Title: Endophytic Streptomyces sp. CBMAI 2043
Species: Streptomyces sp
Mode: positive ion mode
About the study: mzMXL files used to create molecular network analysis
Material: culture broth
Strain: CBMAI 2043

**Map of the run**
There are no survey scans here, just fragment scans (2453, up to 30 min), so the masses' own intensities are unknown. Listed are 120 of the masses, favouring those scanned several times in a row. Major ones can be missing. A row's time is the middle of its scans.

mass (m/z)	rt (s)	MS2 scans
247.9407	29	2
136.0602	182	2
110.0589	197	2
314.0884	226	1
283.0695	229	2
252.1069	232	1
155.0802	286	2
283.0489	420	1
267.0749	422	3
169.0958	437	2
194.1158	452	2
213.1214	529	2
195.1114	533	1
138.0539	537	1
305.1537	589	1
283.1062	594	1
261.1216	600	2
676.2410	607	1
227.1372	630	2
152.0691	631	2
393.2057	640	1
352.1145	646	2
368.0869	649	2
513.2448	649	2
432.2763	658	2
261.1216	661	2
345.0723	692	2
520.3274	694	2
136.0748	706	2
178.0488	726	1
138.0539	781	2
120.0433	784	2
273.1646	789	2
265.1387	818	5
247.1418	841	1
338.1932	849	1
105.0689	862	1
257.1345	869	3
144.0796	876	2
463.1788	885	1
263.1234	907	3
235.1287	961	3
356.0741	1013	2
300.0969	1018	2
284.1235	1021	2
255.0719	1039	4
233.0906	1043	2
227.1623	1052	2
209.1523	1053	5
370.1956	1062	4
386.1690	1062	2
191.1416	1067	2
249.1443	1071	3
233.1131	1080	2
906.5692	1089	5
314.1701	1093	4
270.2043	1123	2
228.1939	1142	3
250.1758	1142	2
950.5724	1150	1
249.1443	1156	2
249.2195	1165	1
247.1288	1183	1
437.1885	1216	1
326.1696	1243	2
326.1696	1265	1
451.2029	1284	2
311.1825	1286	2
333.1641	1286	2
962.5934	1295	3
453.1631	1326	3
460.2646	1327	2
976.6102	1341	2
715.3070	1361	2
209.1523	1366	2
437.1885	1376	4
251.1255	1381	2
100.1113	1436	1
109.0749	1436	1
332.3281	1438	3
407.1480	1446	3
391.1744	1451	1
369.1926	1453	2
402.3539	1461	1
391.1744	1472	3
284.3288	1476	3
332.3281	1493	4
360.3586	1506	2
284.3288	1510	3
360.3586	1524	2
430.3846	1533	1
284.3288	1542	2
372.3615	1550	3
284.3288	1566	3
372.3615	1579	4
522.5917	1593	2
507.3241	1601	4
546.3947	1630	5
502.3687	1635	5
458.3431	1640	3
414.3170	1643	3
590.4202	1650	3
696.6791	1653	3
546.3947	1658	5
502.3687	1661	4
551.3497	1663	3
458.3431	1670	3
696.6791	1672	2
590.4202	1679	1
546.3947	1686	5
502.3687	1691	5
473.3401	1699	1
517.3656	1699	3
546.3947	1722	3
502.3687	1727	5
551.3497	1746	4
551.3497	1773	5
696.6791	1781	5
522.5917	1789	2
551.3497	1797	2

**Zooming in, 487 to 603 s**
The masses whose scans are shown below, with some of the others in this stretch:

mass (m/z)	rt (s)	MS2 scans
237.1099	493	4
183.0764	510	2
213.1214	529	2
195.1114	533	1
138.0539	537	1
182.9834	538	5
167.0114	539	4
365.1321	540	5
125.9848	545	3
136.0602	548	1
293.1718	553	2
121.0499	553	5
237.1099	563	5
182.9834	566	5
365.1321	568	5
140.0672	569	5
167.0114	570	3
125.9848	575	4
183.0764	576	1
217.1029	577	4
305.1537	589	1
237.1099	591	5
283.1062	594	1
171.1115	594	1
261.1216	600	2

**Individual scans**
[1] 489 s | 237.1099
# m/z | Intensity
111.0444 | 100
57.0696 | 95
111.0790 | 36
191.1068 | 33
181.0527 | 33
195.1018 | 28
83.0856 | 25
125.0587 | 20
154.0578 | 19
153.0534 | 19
Assigned product ions: 195.1018 C11H15O3+, 191.1068 C12H15O2+, 111.0444 C6H7O2+, 83.0856 C6H11+, 57.0696 C4H9+. The ion is C13H17O4+. Estimated probability 0.98.
Candidates for C13H16O4 [M+H]+, with the chance of each: butyl 4-acetyloxybenzoate, CCCCOC(=O)c1ccc(OC(C)=O)cc1 (0.04); Ethyl vanillin isobutyrate, CCOc1cc(C=O)ccc1OC(=O)C(C)C (0.04); COc1cc2c(cc1OC)C(=O)CC(C)(C)O2 (0.03); something else (0.89)

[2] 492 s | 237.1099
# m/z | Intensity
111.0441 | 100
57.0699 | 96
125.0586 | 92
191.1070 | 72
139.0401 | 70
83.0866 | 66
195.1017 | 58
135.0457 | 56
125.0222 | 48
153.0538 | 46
Assigned product ions: 111.0441 C6H7O2+, 57.0699 C4H9+. The ion is C13H17O4+. Estimated probability 0.98.

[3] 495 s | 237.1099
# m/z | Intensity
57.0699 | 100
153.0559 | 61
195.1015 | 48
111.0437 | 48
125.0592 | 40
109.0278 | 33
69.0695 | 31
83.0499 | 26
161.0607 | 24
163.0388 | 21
Peaks explained: 195.1015 C11H15O3+, 125.0592 C7H9O2+, 111.0437 C6H7O2+, 57.0699 C4H9+. The ion is C13H17O4+. Estimated probability 0.98.

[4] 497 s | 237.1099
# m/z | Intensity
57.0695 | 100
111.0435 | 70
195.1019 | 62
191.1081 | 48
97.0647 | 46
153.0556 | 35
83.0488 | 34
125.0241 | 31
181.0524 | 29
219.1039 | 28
Fragments: 195.1019 C11H15O3+, 111.0435 C6H7O2+, 57.0695 C4H9+. The ion is C13H17O4+. Estimated probability 0.97.
Candidates for C13H16O4 [M+H]+, with the chance of each: COc1cc2c(cc1OC)C(=O)CC(C)(C)O2 (0.19); something else (0.81)

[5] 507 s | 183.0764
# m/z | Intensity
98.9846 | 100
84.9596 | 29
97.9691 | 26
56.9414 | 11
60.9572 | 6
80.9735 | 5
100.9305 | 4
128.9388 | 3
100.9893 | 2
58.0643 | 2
[M+H]+ of C6H15O4P; best candidate, uncertain: Triethyl phosphate, CCOP(=O)(OCC)OCC. The call may need more than this one scan. Estimated probability 0.51.
Candidates for C6H15O4P [M+H]+, with the chance of each: Triethyl phosphate, CCOP(=O)(OCC)OCC (0.51); something else (0.49)

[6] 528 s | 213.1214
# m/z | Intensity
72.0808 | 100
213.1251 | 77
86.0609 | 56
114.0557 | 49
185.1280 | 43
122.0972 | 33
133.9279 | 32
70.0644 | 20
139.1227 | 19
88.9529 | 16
Mass differences fit CO to 185.1280, C2H2O3 to 139.1227. Tentative formulas, best first: C10H17N2O3+ 0.94. If right, neutral C10H16N2O3, [M+H]+. Under C10H17N2O3+: peaks explained: 114.0557 C5H8NO2+, 86.0609 C4H8NO+, 72.0808 C4H10N+. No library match.

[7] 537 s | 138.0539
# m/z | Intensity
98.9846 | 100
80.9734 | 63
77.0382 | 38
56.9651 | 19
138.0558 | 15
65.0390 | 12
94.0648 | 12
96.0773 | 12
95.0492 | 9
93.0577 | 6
Mass differences fit CO2 to 94.0648. Assigned product ions: 94.0648 C6H8N+, 77.0382 C6H5+, 65.0390 C5H5+. The ion is C7H8NO2+. Some main peaks are unassigned, so the spectrum may be mixed.

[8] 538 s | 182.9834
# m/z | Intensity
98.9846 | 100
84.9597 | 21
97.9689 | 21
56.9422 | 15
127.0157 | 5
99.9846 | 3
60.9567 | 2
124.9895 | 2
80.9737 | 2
Likely inorganic or metal-containing ion. Estimated probability 0.80.

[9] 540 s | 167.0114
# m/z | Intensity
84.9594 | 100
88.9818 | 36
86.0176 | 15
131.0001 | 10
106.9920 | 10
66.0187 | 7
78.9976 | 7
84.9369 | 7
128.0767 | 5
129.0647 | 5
Likely inorganic or metal-containing ion. Estimated probability 0.80.

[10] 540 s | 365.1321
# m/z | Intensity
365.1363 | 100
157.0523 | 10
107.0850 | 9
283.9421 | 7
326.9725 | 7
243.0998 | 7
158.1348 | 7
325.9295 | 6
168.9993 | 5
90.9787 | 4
Low-mass fragments fit 107.0850 C8H11+. No confident formula. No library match.

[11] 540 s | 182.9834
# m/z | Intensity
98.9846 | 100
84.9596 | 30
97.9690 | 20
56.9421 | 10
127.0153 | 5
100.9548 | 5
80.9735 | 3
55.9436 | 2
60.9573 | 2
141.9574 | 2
Likely inorganic or metal-containing ion. Estimated probability 0.80.

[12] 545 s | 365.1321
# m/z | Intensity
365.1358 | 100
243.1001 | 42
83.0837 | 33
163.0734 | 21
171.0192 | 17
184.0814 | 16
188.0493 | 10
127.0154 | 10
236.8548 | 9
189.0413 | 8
Fragments: 243.1001 C13H16NaO3+, 163.0734 C8H12NaO2+, 127.0154 C7H4NaO+. Best ion formula, uncertain: C20H22NaO5+.

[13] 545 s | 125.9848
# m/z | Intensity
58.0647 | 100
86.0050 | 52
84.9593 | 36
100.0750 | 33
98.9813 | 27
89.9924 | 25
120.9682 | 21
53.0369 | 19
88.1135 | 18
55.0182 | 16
No confident formula. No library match.

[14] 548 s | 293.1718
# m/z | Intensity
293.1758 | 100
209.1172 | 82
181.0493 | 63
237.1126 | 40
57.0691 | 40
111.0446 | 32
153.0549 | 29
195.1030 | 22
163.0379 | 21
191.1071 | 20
Mass differences fit C4H8 to 237.1126. Best ion formula, uncertain: C17H25O4+. This scan alone may not settle the call. Estimated probability 0.81.

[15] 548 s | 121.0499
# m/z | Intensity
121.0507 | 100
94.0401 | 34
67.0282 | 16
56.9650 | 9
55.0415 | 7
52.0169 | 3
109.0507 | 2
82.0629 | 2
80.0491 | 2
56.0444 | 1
Mass differences fit HCN to 94.0401. C5H5N4+; most likely C5H4N4 as [M+H]+. No structure assigned. This scan alone may not settle the call. Estimated probability 0.93.
Candidates for C5H4N4 [M+H]+, with the chance of each: Purine, c1ncc2nc[nH]c2n1 (0.34); 1H-pyrrolo[2,3-d]imidazol-5-imine, N=C1C=c2[nH]cnc2=N1 (0.05); 2-(1H-azirin-2-yl)-1,3,5-triazine, C1=C(c2ncncn2)N1 (0.04); 2,4,7,8-tetrazabicyclo[4.2.1]nona-1(8),2,4,6(9)-tetraene, C1=NC=Nc2cc1[nH]n2 (0.03); something else (0.54)

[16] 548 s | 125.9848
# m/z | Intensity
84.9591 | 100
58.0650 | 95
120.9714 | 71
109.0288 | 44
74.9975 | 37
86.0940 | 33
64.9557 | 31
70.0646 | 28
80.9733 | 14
No confident formula. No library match.

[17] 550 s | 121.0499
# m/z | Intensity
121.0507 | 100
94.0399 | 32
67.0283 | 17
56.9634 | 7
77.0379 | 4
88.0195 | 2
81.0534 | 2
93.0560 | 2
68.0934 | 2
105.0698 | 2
Mass differences fit HCN to 94.0399. Fragment formulas: 94.0399 C4H4N3+, 67.0283 C3H3N2+. [M+H]+ of C5H4N4; best candidate, uncertain: Purine, c1ncc2nc[nH]c2n1. Estimated probability 0.69.
Candidates for C5H4N4 [M+H]+, with the chance of each: Purine, c1ncc2nc[nH]c2n1 (0.69); 2,4,7,8-tetrazabicyclo[4.2.1]nona-1(8),2,4,6(9)-tetraene, C1=NC=Nc2cc1[nH]n2 (0.03); something else (0.28)

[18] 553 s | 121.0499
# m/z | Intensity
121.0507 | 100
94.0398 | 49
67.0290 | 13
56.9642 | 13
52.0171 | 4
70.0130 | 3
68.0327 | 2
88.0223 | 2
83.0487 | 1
Mass differences fit HCN to 94.0398. Assigned ions: 94.0398 C4H4N3+, 67.0290 C3H3N2+. [M+H]+ of C5H4N4, probably Purine, c1ncc2nc[nH]c2n1. Estimated probability 0.70.
Candidates for C5H4N4 [M+H]+, with the chance of each: Purine, c1ncc2nc[nH]c2n1 (0.70); 2,4,7,8-tetrazabicyclo[4.2.1]nona-1(8),2,4,6(9)-tetraene, C1=NC=Nc2cc1[nH]n2 (0.03); something else (0.27)

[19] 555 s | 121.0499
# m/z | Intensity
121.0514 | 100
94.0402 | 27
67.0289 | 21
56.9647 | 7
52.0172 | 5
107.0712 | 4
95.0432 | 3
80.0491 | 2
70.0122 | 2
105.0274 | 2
Mass differences fit HCN to 94.0402. Assigned ions: 94.0402 C4H4N3+, 67.0289 C3H3N2+, 52.0172 C3H2N+. [M+H]+ of C5H4N4; best candidate, uncertain: Purine, c1ncc2nc[nH]c2n1. Estimated probability 0.70.
Candidates for C5H4N4 [M+H]+, with the chance of each: Purine, c1ncc2nc[nH]c2n1 (0.70); 2,4,7,8-tetrazabicyclo[4.2.1]nona-1(8),2,4,6(9)-tetraene, C1=NC=Nc2cc1[nH]n2 (0.03); something else (0.27)

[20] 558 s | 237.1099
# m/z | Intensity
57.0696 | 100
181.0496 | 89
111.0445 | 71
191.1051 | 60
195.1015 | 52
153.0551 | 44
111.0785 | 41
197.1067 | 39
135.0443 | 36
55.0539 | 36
Mass differences fit C2H2O to 195.1015, C4H8 to 181.0496. Low-mass fragments fit 111.0445 C6H7O2+, 57.0696 C4H9+, 55.0539 C4H7+. No confident formula. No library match.

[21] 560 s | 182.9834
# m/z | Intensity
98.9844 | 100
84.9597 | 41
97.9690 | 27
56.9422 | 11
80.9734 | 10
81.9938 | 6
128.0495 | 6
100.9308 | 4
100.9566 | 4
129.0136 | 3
Likely inorganic or metal-containing ion. Estimated probability 0.80.

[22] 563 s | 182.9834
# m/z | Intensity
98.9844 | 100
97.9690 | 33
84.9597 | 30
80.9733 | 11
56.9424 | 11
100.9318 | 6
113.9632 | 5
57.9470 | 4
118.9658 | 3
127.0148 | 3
Likely inorganic or metal-containing ion. Estimated probability 0.80.

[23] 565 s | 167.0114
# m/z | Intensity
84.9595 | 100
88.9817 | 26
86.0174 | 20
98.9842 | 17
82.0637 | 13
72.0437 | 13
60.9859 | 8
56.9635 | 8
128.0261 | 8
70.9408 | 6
Likely inorganic or metal-containing ion. Estimated probability 0.80.

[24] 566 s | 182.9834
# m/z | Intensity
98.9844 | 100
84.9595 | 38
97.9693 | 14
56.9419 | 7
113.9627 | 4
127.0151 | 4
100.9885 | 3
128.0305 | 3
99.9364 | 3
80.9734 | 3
Likely inorganic or metal-containing ion. Estimated probability 0.80.

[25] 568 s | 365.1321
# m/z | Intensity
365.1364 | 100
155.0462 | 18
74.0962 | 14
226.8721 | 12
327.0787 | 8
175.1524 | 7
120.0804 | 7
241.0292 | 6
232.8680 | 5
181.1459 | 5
Low-mass fragments fit 120.0804 C8H10N+, 74.0962 C4H12N+. Often a marker: 120.0804 (phenylalanine immonium); isomers are possible. No confident formula. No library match.

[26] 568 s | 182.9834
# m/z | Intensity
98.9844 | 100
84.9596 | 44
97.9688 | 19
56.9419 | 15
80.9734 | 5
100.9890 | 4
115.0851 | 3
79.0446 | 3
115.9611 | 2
Likely inorganic or metal-containing ion. Estimated probability 0.80.

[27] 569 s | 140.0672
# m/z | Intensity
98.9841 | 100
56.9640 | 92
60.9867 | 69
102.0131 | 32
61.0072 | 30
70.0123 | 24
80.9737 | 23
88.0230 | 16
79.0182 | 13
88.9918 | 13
Best ion formula, uncertain: C5H11NNaO2+. The call may need more than this one scan. Some main peaks are unassigned, so the spectrum may be mixed.

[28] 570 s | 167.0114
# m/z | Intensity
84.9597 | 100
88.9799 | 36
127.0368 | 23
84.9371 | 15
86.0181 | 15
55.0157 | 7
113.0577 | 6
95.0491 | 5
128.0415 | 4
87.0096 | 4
Likely inorganic or metal-containing ion. This scan alone may not settle the call. Estimated probability 0.78.

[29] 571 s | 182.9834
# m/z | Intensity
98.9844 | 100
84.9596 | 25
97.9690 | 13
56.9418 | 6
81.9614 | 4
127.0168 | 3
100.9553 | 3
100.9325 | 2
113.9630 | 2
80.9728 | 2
Likely inorganic or metal-containing ion. Estimated probability 0.80.

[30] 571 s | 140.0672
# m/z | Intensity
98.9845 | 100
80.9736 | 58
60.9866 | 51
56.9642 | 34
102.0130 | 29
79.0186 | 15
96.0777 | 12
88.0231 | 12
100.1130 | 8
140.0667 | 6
Mass differences fit CO2 to 96.0777. Best ion formula, uncertain: C5H11NNaO2+. The call may need more than this one scan. Some main peaks are unassigned, so the spectrum may be mixed.

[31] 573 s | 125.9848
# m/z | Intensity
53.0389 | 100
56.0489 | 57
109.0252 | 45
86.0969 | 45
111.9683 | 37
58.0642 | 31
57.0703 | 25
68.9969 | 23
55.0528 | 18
No confident formula. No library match.

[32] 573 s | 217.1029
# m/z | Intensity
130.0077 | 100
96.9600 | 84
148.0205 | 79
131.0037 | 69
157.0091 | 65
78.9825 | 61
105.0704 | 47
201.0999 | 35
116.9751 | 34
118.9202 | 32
No confident formula. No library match.

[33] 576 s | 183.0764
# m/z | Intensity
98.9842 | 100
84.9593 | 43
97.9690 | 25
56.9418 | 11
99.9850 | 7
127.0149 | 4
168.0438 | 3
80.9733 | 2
Tentatively Triethyl phosphate, CCOP(=O)(OCC)OCC or a related isomer (C6H15O4P, [M+H]+). Estimated probability 0.65. Likely class: Organic phosphoric acids and derivatives.
Candidates for C6H15O4P [M+H]+, with the chance of each: Triethyl phosphate, CCOP(=O)(OCC)OCC (0.39); something else (0.61)

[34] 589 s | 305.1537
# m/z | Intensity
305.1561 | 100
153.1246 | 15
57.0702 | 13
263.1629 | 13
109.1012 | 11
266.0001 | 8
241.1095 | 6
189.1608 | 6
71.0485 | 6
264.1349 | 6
Low-mass fragments fit 109.1012 C8H13+, 57.0702 C4H9+. No confident formula. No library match.

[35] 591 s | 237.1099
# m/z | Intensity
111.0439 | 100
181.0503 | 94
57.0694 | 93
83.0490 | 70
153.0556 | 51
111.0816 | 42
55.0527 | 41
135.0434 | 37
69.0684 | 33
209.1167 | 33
Fragments: 181.0503 C9H9O4+, 111.0439 C6H7O2+, 83.0490 C5H7O+, 57.0694 C4H9+. The ion is C13H17O4+. Estimated probability 0.99.

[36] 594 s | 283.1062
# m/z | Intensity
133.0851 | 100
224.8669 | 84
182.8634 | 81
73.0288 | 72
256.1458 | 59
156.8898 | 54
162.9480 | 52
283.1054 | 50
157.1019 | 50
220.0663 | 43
Low-mass fragments fit 157.1019 C12H13+, 73.0288 C3H5O2+. No confident formula. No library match.

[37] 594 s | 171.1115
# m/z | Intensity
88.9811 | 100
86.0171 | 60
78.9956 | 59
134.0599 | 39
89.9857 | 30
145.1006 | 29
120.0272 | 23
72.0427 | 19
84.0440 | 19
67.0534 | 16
Low-mass fragments fit 84.0440 C4H6NO+. Often a marker: 84.0440 (glutamate or glutamine fragment); isomers are possible. No confident formula. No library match.

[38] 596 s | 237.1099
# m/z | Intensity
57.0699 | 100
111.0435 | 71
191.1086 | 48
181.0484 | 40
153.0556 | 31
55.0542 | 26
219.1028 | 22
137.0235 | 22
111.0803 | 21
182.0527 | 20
Fragments: 111.0435 C6H7O2+, 57.0699 C4H9+. The ion is C13H17O4+. Estimated probability 0.99.
Candidates for C13H16O4 [M+H]+, with the chance of each: COc1cc2c(cc1OC)C(=O)CC(C)(C)O2 (0.14); something else (0.86)

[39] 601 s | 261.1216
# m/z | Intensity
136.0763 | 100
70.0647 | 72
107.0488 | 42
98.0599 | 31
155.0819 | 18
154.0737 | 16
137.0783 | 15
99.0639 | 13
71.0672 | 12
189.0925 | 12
Diagnostic: 136.0763 tyrosine immonium, 107.0488 hydroxybenzyl, 70.0647 pyrrolinium (proline/pyrrolidine immonium). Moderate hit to cyclo(tyrosyl-prolyl), C1(O)=NC(Cc2ccc(O)cc2)C(=O)N2CCCC12; C14H16N2O3 as [M+H]+. The formula is firmer than the structure.

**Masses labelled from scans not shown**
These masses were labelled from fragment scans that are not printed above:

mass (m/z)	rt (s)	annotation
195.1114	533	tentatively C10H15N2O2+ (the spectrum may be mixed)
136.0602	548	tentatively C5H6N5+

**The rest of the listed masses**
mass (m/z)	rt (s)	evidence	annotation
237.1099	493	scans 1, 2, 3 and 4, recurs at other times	C13H17O4+ (perhaps background, or a peak's tail)
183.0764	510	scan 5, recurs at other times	tentatively Triethyl phosphate, C6H15O4P [M+H]+, usually a lab contaminant (perhaps background, or a peak's tail)
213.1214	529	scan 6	no label
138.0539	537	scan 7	probably C7H8NO2+ (the spectrum may be mixed)
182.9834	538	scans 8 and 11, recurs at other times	probably an inorganic or metal-containing ion (perhaps background, or a peak's tail)
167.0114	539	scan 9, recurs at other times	probably an inorganic or metal-containing ion (perhaps background, or a peak's tail)
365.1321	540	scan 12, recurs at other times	tentatively C20H22NaO5+ (perhaps background, or a peak's tail)
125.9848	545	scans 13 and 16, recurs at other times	no label (perhaps background, or a peak's tail)
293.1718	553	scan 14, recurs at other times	tentatively C17H25O4+ (perhaps background, or a peak's tail)
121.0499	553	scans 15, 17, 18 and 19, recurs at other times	likely Purine, C5H4N4 [M+H]+ (perhaps background, or a peak's tail)
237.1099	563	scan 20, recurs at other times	no label (perhaps background, or a peak's tail)
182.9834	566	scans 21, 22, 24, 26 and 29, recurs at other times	probably an inorganic or metal-containing ion (perhaps background, or a peak's tail)
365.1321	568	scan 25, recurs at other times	no label (perhaps background, or a peak's tail)
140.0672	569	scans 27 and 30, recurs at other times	tentatively C5H11NNaO2+ (the spectrum may be mixed) (perhaps background, or a peak's tail)
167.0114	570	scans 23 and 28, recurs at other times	probably an inorganic or metal-containing ion (perhaps background, or a peak's tail)
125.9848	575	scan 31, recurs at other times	no label (perhaps background, or a peak's tail)
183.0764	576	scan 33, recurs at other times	tentatively Triethyl phosphate or an isomer, C6H15O4P [M+H]+, usually a lab contaminant (perhaps background, or a peak's tail)
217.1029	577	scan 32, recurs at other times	no label (perhaps background, or a peak's tail)
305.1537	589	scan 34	no label
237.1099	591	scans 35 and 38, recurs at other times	C13H17O4+ (perhaps background, or a peak's tail)
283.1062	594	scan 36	no label
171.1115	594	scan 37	no label
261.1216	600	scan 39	tentatively cyclo(tyrosyl-prolyl) or an isomer, C14H16N2O3 [M+H]+